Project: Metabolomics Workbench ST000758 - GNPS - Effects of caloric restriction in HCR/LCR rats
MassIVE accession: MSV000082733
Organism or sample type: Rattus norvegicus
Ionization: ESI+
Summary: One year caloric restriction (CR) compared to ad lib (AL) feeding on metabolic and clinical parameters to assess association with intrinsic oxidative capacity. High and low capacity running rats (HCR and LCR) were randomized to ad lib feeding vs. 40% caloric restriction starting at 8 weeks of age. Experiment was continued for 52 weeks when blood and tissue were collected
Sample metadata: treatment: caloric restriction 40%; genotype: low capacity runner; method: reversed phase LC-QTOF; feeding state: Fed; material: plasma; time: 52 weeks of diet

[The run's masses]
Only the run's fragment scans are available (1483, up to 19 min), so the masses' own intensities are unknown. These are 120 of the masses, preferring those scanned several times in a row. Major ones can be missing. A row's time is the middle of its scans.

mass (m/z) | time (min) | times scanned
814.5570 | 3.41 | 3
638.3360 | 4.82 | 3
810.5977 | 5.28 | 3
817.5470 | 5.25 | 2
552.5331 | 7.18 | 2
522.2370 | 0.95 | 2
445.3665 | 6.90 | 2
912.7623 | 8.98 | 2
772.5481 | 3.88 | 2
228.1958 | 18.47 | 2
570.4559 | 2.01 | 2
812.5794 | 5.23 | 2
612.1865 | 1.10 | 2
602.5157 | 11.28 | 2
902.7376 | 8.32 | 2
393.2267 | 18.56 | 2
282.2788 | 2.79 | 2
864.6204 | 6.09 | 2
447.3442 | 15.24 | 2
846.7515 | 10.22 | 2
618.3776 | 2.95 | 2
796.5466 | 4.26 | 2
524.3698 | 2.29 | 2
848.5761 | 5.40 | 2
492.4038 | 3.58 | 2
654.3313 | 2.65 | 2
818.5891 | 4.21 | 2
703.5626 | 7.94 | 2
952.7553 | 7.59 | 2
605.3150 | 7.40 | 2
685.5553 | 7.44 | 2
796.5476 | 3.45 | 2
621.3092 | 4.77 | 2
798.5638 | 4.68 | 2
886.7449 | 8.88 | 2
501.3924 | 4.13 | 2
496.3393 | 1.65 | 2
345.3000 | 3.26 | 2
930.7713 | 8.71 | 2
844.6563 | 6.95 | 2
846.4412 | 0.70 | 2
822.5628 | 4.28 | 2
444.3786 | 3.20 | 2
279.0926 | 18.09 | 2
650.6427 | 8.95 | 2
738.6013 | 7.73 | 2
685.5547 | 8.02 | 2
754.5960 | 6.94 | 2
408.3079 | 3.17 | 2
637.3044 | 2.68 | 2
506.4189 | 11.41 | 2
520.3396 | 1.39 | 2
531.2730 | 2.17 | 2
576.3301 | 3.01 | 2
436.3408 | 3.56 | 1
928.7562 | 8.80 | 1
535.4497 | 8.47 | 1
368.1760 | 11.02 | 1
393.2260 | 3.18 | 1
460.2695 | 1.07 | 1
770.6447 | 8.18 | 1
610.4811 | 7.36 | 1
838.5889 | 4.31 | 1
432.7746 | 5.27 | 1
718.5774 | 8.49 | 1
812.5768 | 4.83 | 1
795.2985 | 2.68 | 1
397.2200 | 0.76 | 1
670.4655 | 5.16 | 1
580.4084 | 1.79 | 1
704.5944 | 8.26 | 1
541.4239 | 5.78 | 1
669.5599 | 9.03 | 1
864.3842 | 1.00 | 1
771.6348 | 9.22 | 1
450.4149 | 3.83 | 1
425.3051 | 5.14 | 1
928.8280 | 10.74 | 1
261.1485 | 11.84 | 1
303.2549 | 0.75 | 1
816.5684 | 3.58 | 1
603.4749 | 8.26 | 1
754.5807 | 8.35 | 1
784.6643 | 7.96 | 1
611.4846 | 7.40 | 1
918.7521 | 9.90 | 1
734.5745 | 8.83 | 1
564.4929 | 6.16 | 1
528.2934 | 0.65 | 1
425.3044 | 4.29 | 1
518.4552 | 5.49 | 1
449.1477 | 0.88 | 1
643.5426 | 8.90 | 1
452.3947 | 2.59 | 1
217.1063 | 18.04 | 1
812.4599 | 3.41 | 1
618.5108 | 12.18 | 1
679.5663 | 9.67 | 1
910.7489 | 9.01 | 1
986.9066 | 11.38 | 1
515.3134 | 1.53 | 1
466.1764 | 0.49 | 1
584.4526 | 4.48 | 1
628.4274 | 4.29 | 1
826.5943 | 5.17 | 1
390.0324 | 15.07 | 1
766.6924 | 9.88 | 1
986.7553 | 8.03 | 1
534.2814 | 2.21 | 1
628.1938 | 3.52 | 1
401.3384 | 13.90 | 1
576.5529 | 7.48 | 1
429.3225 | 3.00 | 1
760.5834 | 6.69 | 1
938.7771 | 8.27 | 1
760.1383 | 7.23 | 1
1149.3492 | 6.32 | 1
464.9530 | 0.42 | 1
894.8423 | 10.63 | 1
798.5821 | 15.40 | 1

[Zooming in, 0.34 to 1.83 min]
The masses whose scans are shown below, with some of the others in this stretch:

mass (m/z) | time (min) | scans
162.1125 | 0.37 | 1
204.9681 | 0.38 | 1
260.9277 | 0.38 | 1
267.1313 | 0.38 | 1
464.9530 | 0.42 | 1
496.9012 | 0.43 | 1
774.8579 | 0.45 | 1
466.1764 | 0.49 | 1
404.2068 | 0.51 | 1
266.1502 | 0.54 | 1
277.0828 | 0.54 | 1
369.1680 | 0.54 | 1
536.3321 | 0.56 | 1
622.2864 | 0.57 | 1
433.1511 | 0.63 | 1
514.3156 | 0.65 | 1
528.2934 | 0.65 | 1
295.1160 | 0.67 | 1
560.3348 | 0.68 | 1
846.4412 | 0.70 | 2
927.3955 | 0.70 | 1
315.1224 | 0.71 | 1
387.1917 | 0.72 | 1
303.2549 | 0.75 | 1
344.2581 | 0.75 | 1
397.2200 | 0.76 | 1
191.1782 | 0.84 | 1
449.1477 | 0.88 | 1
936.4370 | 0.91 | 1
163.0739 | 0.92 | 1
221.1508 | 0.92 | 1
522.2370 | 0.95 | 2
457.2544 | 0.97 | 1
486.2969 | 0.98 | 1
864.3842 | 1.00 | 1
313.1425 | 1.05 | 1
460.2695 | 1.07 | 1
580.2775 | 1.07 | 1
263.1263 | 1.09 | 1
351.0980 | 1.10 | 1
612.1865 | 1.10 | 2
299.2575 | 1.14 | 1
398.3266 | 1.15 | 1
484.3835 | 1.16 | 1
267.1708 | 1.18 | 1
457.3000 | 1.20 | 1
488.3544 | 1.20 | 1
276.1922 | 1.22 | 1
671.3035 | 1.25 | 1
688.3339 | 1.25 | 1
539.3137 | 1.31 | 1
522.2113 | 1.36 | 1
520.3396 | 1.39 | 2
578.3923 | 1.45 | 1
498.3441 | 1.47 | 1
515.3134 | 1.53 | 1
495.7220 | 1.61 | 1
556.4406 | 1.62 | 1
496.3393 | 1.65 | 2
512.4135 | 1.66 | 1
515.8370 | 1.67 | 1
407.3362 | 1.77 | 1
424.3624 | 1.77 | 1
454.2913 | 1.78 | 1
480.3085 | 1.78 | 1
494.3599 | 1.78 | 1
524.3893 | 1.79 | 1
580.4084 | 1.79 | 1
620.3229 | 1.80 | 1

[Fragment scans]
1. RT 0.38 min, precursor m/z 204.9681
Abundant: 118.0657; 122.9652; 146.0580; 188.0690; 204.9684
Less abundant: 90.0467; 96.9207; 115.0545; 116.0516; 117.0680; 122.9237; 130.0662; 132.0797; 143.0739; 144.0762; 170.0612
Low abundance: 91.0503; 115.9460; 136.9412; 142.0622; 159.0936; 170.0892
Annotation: No annotation.

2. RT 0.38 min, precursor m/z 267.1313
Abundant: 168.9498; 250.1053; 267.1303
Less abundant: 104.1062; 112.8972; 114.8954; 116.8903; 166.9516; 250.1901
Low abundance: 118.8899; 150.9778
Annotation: Losses from the precursor: NH3 to 250.1053. Low-mass fragments fit 104.1062 C5H14NO+.

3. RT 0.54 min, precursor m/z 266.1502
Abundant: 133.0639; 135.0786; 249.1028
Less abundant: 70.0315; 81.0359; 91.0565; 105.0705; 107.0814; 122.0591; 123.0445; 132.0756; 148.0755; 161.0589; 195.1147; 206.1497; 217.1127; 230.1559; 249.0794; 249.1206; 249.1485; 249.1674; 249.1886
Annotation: Low-mass fragments fit 107.0814 C3H11N2O2+, 105.0705 C8H9+.

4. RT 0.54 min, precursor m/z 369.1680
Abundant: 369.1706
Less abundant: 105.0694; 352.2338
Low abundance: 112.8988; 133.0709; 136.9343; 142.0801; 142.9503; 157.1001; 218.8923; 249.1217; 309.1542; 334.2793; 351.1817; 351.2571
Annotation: Ion formula C22H25O5+; adduct and structure open. A better scan would help confirm this.

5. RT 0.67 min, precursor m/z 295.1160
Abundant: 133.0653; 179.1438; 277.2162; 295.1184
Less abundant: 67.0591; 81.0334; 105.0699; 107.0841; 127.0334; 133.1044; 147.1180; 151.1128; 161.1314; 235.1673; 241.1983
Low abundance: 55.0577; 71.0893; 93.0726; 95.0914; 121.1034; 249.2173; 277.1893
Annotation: Losses from the precursor: C6H10O5 to 133.0653. Low-mass fragments fit 151.1128 C10H15O+, 105.0699 C8H9+.

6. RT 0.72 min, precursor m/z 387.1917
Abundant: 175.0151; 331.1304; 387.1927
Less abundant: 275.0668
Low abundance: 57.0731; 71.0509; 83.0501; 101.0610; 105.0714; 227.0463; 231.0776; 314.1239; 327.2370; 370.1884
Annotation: Losses from the precursor: C4H8 to 331.1304. Ranked ion formulas (unconfirmed): C21H27N2O5+ 0.22. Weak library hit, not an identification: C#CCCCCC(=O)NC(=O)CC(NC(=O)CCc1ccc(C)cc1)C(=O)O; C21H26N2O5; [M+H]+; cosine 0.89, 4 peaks.

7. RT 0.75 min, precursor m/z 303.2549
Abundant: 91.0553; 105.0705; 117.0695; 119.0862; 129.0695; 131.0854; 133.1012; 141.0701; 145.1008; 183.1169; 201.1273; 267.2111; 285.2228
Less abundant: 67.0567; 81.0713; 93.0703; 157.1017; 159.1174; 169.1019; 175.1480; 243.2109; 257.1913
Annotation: Low-mass fragments fit 93.0703 C7H9+, 91.0553 C7H7+.

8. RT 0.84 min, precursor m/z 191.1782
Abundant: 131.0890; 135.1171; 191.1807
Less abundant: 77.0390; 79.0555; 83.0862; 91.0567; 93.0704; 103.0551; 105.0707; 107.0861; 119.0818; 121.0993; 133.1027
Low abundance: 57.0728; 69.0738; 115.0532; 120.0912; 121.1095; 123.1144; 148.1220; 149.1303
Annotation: Ion formula C14H23+; adduct and structure open. A better scan would help confirm this. Estimated probability 0.95.
Peak formulas, by exact mass: m/z 77.0390 C6H5+; m/z 79.0555 C6H7+; m/z 83.0862 C6H11+; m/z 93.0704 C7H9+ loss of C7H14; m/z 105.0707 C8H9+ loss of C6H14; m/z 107.0861 C8H11+ loss of C6H12; m/z 135.1171 C10H15+ loss of C4H8; m/z 191.1807 C14H23+ (precursor)

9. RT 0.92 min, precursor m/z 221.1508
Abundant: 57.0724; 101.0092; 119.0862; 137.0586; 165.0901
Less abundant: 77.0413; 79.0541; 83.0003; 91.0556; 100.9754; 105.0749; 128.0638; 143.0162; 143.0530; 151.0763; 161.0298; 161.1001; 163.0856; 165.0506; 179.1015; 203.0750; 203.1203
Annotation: Losses from the precursor: C4H8 to 165.0901.

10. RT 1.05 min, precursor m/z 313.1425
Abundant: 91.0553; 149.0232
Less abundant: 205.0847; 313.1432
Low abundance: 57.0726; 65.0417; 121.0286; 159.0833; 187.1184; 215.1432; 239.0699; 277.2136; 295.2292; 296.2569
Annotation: Likely Benzyl butyl phthalate, CCCCOC(=O)c1ccccc1C(=O)OCc1ccccc1 or a close isomer (C19H20O4, [M+H]+). Estimated probability 0.81. Likely class: Benzene and substituted derivatives.
Peak formulas, by exact mass: m/z 91.0553 C7H7+; m/z 149.0232 C8H5O3+; m/z 239.0699 C15H11O3+ loss of C4H10O; m/z 313.1432 C19H21O4+ (precursor)
Chance of each structure for C19H20O4 [M+H]+: Benzyl butyl phthalate, CCCCOC(=O)c1ccccc1C(=O)OCc1ccccc1 (0.45); none of these (0.55)

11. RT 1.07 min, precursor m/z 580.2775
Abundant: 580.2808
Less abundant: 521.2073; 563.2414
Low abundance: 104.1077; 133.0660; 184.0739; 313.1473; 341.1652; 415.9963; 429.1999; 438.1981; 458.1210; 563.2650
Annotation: Tentatively the lipid LPC 20:5 (C28H48NO7P, [M+K]+). Another ion of the same compound would help confirm this. Estimated probability 0.51.
Peak formulas, by exact mass: m/z 104.1077 C5H14NO+; m/z 133.0660 C9H9O+; m/z 521.2073 C25H39KO7P+ loss of C3H9N; m/z 580.2808 C28H48KNO7P+ (precursor)

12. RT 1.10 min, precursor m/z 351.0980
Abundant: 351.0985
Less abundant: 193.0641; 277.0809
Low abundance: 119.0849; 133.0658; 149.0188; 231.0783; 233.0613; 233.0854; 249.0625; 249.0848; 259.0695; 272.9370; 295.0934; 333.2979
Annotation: Appears at about the same time as scan 10, and together they fit one molecule, C19H20O4, as [M+H]+ there and [M+K]+ here. That would make the ion C19H20KO4+.

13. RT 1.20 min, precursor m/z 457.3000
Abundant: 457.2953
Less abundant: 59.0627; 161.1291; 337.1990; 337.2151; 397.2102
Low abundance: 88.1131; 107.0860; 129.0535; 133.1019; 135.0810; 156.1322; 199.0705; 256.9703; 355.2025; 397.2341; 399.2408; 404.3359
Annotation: Low-mass fragments fit 133.1019 C10H13+, 107.0860 C8H11+, 88.1131 C5H14N+.

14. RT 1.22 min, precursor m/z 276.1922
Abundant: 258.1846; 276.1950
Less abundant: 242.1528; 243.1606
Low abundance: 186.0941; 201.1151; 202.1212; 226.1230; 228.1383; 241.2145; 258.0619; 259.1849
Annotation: Ranked ion formulas (unconfirmed): C15H27NNaO2+ 0.19.

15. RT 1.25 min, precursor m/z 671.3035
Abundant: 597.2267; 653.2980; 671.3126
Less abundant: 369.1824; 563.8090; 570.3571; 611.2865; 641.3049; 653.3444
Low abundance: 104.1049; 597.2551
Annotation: Losses from the precursor: H2O to 653.2980, C2H4O2 to 611.2865.

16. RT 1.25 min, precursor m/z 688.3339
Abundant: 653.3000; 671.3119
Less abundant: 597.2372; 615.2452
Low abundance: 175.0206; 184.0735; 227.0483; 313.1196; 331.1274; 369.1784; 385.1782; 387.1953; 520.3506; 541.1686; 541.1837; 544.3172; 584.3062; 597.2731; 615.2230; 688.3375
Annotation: Losses from the precursor: NH3 to 671.3119, H2O + NH3 to 653.3000.

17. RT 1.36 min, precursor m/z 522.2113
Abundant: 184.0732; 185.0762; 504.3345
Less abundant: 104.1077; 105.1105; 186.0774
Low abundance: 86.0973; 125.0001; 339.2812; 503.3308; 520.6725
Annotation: Low-mass fragments fit 104.1077 C5H14NO+, 86.0973 C5H12N+.

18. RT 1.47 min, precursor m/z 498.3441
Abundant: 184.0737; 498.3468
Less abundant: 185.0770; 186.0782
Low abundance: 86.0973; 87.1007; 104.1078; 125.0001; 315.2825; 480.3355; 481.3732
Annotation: Tentative composition C24H51NO7P+. What was isolated is the M+2 isotope of that ion. Estimated probability 0.70.

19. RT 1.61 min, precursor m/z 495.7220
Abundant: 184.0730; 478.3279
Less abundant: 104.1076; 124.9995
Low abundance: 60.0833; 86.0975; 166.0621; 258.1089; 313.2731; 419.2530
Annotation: Low-mass fragments fit 104.1076 C5H14NO+, 86.0975 C5H12N+.

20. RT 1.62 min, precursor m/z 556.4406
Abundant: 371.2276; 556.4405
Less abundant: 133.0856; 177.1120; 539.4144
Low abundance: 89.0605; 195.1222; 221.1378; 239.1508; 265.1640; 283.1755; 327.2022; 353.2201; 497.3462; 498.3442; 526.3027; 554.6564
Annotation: Likely Octaethylene glycol monododecyl ether, CCCCCCCCCCCCOCCOCCOCCOCCOCCOCCOCCOCCO or a close isomer (C28H58O9, [M+NH4]+). Estimated probability 0.71. Likely class: Organooxygen compounds.
Peak formulas, by exact mass: m/z 89.0605 C4H9O2+; m/z 133.0856 C6H13O3+; m/z 177.1120 C8H17O4+; m/z 221.1378 C10H21O5+; m/z 327.2022 C14H31O8+; m/z 371.2276 C16H35O9+; m/z 539.4144 C28H59O9+ loss of NH3; m/z 556.4405 C28H62NO9+ (precursor)

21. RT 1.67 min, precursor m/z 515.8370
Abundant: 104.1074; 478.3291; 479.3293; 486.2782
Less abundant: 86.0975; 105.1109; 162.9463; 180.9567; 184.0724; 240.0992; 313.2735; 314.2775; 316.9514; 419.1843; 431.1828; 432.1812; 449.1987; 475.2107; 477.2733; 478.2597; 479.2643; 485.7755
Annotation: Low-mass fragments fit 104.1074 C5H14NO+, 86.0975 C5H12N+.

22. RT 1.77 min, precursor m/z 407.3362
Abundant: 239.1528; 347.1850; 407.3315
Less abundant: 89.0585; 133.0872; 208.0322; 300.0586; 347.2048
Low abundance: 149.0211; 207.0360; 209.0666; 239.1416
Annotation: Tentative composition C22H47O6+. A better scan would help confirm this. Some main peaks are unassigned, so the spectrum may be mixed.

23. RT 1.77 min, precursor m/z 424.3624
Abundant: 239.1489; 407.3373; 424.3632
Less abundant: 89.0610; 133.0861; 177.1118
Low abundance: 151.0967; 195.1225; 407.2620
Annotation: Likely Laureth-5, CCCCCCCCCCCCOCCOCCOCCOCCOCCO or a close isomer (C22H46O6, [M+NH4]+). Estimated probability 0.78. Likely class: Organooxygen compounds.
Peak formulas, by exact mass: m/z 239.1489 C10H23O6+; m/z 407.3373 C22H47O6+ loss of NH3; m/z 424.3632 C22H50NO6+ (precursor)

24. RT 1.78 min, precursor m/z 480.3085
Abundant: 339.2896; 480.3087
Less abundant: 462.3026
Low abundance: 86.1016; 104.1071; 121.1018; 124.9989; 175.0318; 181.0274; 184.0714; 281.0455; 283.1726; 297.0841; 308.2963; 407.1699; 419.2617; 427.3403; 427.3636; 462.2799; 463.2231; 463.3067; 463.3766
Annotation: Ion formula C23H47NO7P+; adduct and structure open. Estimated probability 0.94. Likely class: Glycerophospholipids. A better scan would help confirm this.
Peak formulas, by exact mass: m/z 104.1071 C5H14NO+; m/z 308.2963 C20H38NO+; m/z 339.2896 C21H39O3+; m/z 480.3087 C23H47NO7P+ (precursor)

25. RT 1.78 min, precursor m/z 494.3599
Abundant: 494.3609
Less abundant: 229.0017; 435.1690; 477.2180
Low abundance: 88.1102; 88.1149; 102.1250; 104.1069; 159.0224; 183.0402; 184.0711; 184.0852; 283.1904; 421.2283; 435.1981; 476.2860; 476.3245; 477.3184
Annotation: Tentative composition C25H53NO6P+.

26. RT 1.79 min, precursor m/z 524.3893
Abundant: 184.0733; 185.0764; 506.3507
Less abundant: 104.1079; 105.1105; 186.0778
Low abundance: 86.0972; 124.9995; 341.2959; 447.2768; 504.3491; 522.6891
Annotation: Low-mass fragments fit 104.1079 C5H14NO+, 86.0972 C5H12N+.

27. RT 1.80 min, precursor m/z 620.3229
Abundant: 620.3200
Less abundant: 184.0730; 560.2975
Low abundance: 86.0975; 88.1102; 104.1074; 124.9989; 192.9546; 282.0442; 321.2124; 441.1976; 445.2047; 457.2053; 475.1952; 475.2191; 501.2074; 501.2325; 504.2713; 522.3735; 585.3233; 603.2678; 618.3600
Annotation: Low-mass fragments fit 104.1074 C5H14NO+, 86.0975 C5H12N+.

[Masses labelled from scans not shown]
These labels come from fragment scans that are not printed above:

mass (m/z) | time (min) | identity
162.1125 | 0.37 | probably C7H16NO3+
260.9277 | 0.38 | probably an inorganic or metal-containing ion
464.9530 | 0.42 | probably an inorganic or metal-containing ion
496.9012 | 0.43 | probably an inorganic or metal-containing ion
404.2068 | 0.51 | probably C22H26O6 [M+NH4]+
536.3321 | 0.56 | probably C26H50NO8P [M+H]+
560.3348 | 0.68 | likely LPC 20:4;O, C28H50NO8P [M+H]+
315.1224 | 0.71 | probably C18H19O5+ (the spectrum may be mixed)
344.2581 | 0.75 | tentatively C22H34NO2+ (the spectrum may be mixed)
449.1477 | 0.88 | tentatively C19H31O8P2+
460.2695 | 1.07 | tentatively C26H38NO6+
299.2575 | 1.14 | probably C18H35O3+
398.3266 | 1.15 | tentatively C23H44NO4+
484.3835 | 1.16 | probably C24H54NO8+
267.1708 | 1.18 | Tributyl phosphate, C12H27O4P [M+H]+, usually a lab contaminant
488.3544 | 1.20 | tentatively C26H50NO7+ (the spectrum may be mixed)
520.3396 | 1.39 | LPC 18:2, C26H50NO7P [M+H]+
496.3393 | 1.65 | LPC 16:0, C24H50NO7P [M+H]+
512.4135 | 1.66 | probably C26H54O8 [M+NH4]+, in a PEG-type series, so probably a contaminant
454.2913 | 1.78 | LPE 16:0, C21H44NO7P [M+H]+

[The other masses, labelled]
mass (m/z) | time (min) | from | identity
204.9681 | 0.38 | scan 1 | no label
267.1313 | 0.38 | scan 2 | no label
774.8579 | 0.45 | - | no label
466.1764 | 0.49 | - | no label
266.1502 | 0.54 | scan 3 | no label
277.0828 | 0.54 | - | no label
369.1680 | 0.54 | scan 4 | probably C22H25O5+
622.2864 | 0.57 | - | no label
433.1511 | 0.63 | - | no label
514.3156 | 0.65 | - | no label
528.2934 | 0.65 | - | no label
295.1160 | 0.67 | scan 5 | no label
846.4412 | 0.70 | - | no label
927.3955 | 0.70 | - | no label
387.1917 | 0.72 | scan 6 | no label
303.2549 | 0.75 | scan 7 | no label
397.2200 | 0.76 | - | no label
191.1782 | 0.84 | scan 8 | probably C14H23+
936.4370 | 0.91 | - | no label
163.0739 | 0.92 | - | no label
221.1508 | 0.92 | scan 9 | no label
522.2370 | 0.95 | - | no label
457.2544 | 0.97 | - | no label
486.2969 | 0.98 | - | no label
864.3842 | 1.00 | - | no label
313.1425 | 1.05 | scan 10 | likely Benzyl butyl phthalate or an isomer, C19H20O4 [M+H]+, usually a lab contaminant
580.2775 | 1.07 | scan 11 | tentatively LPC 20:5, C28H48NO7P [M+K]+
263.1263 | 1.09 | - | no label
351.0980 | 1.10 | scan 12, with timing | probably [M+K]+ of the molecule that gives 313.1425 (likely Benzyl butyl phthalate or an isomer), usually a lab contaminant
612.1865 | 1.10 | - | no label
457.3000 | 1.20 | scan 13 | no label
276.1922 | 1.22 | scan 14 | no label
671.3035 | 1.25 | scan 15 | no label
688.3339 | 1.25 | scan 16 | no label
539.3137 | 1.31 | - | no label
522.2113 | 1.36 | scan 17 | no label
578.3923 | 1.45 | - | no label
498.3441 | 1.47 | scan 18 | perhaps an isotope peak of C24H51NO7P+
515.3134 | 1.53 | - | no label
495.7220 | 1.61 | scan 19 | no label
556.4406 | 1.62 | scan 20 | likely Octaethylene glycol monododecyl ether or an isomer, C28H58O9 [M+NH4]+, usually a lab contaminant
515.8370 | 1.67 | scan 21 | no label
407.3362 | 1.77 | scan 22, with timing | probably [M+H]+ of the molecule that gives 424.3624 (likely Laureth-5 or an isomer), usually a lab contaminant
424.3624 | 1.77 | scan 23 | likely Laureth-5 or an isomer, C22H46O6 [M+NH4]+, usually a lab contaminant
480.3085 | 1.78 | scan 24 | probably C23H47NO7P+
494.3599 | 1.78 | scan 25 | tentatively C25H53NO6P+
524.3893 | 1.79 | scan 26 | no label
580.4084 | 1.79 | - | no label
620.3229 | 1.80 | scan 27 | no label

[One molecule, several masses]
- At 1.05 min, 2 masses probably come from one molecule, likely Benzyl butyl phthalate or an isomer (C19H20O4), usually a lab contaminant: 313.1425 [M+H]+ and 351.0980 [M+K]+.
- At 1.77 min, 2 masses probably come from one molecule, likely Laureth-5 or an isomer (C22H46O6), usually a lab contaminant: 424.3624 [M+NH4]+ and 407.3362 [M+H]+.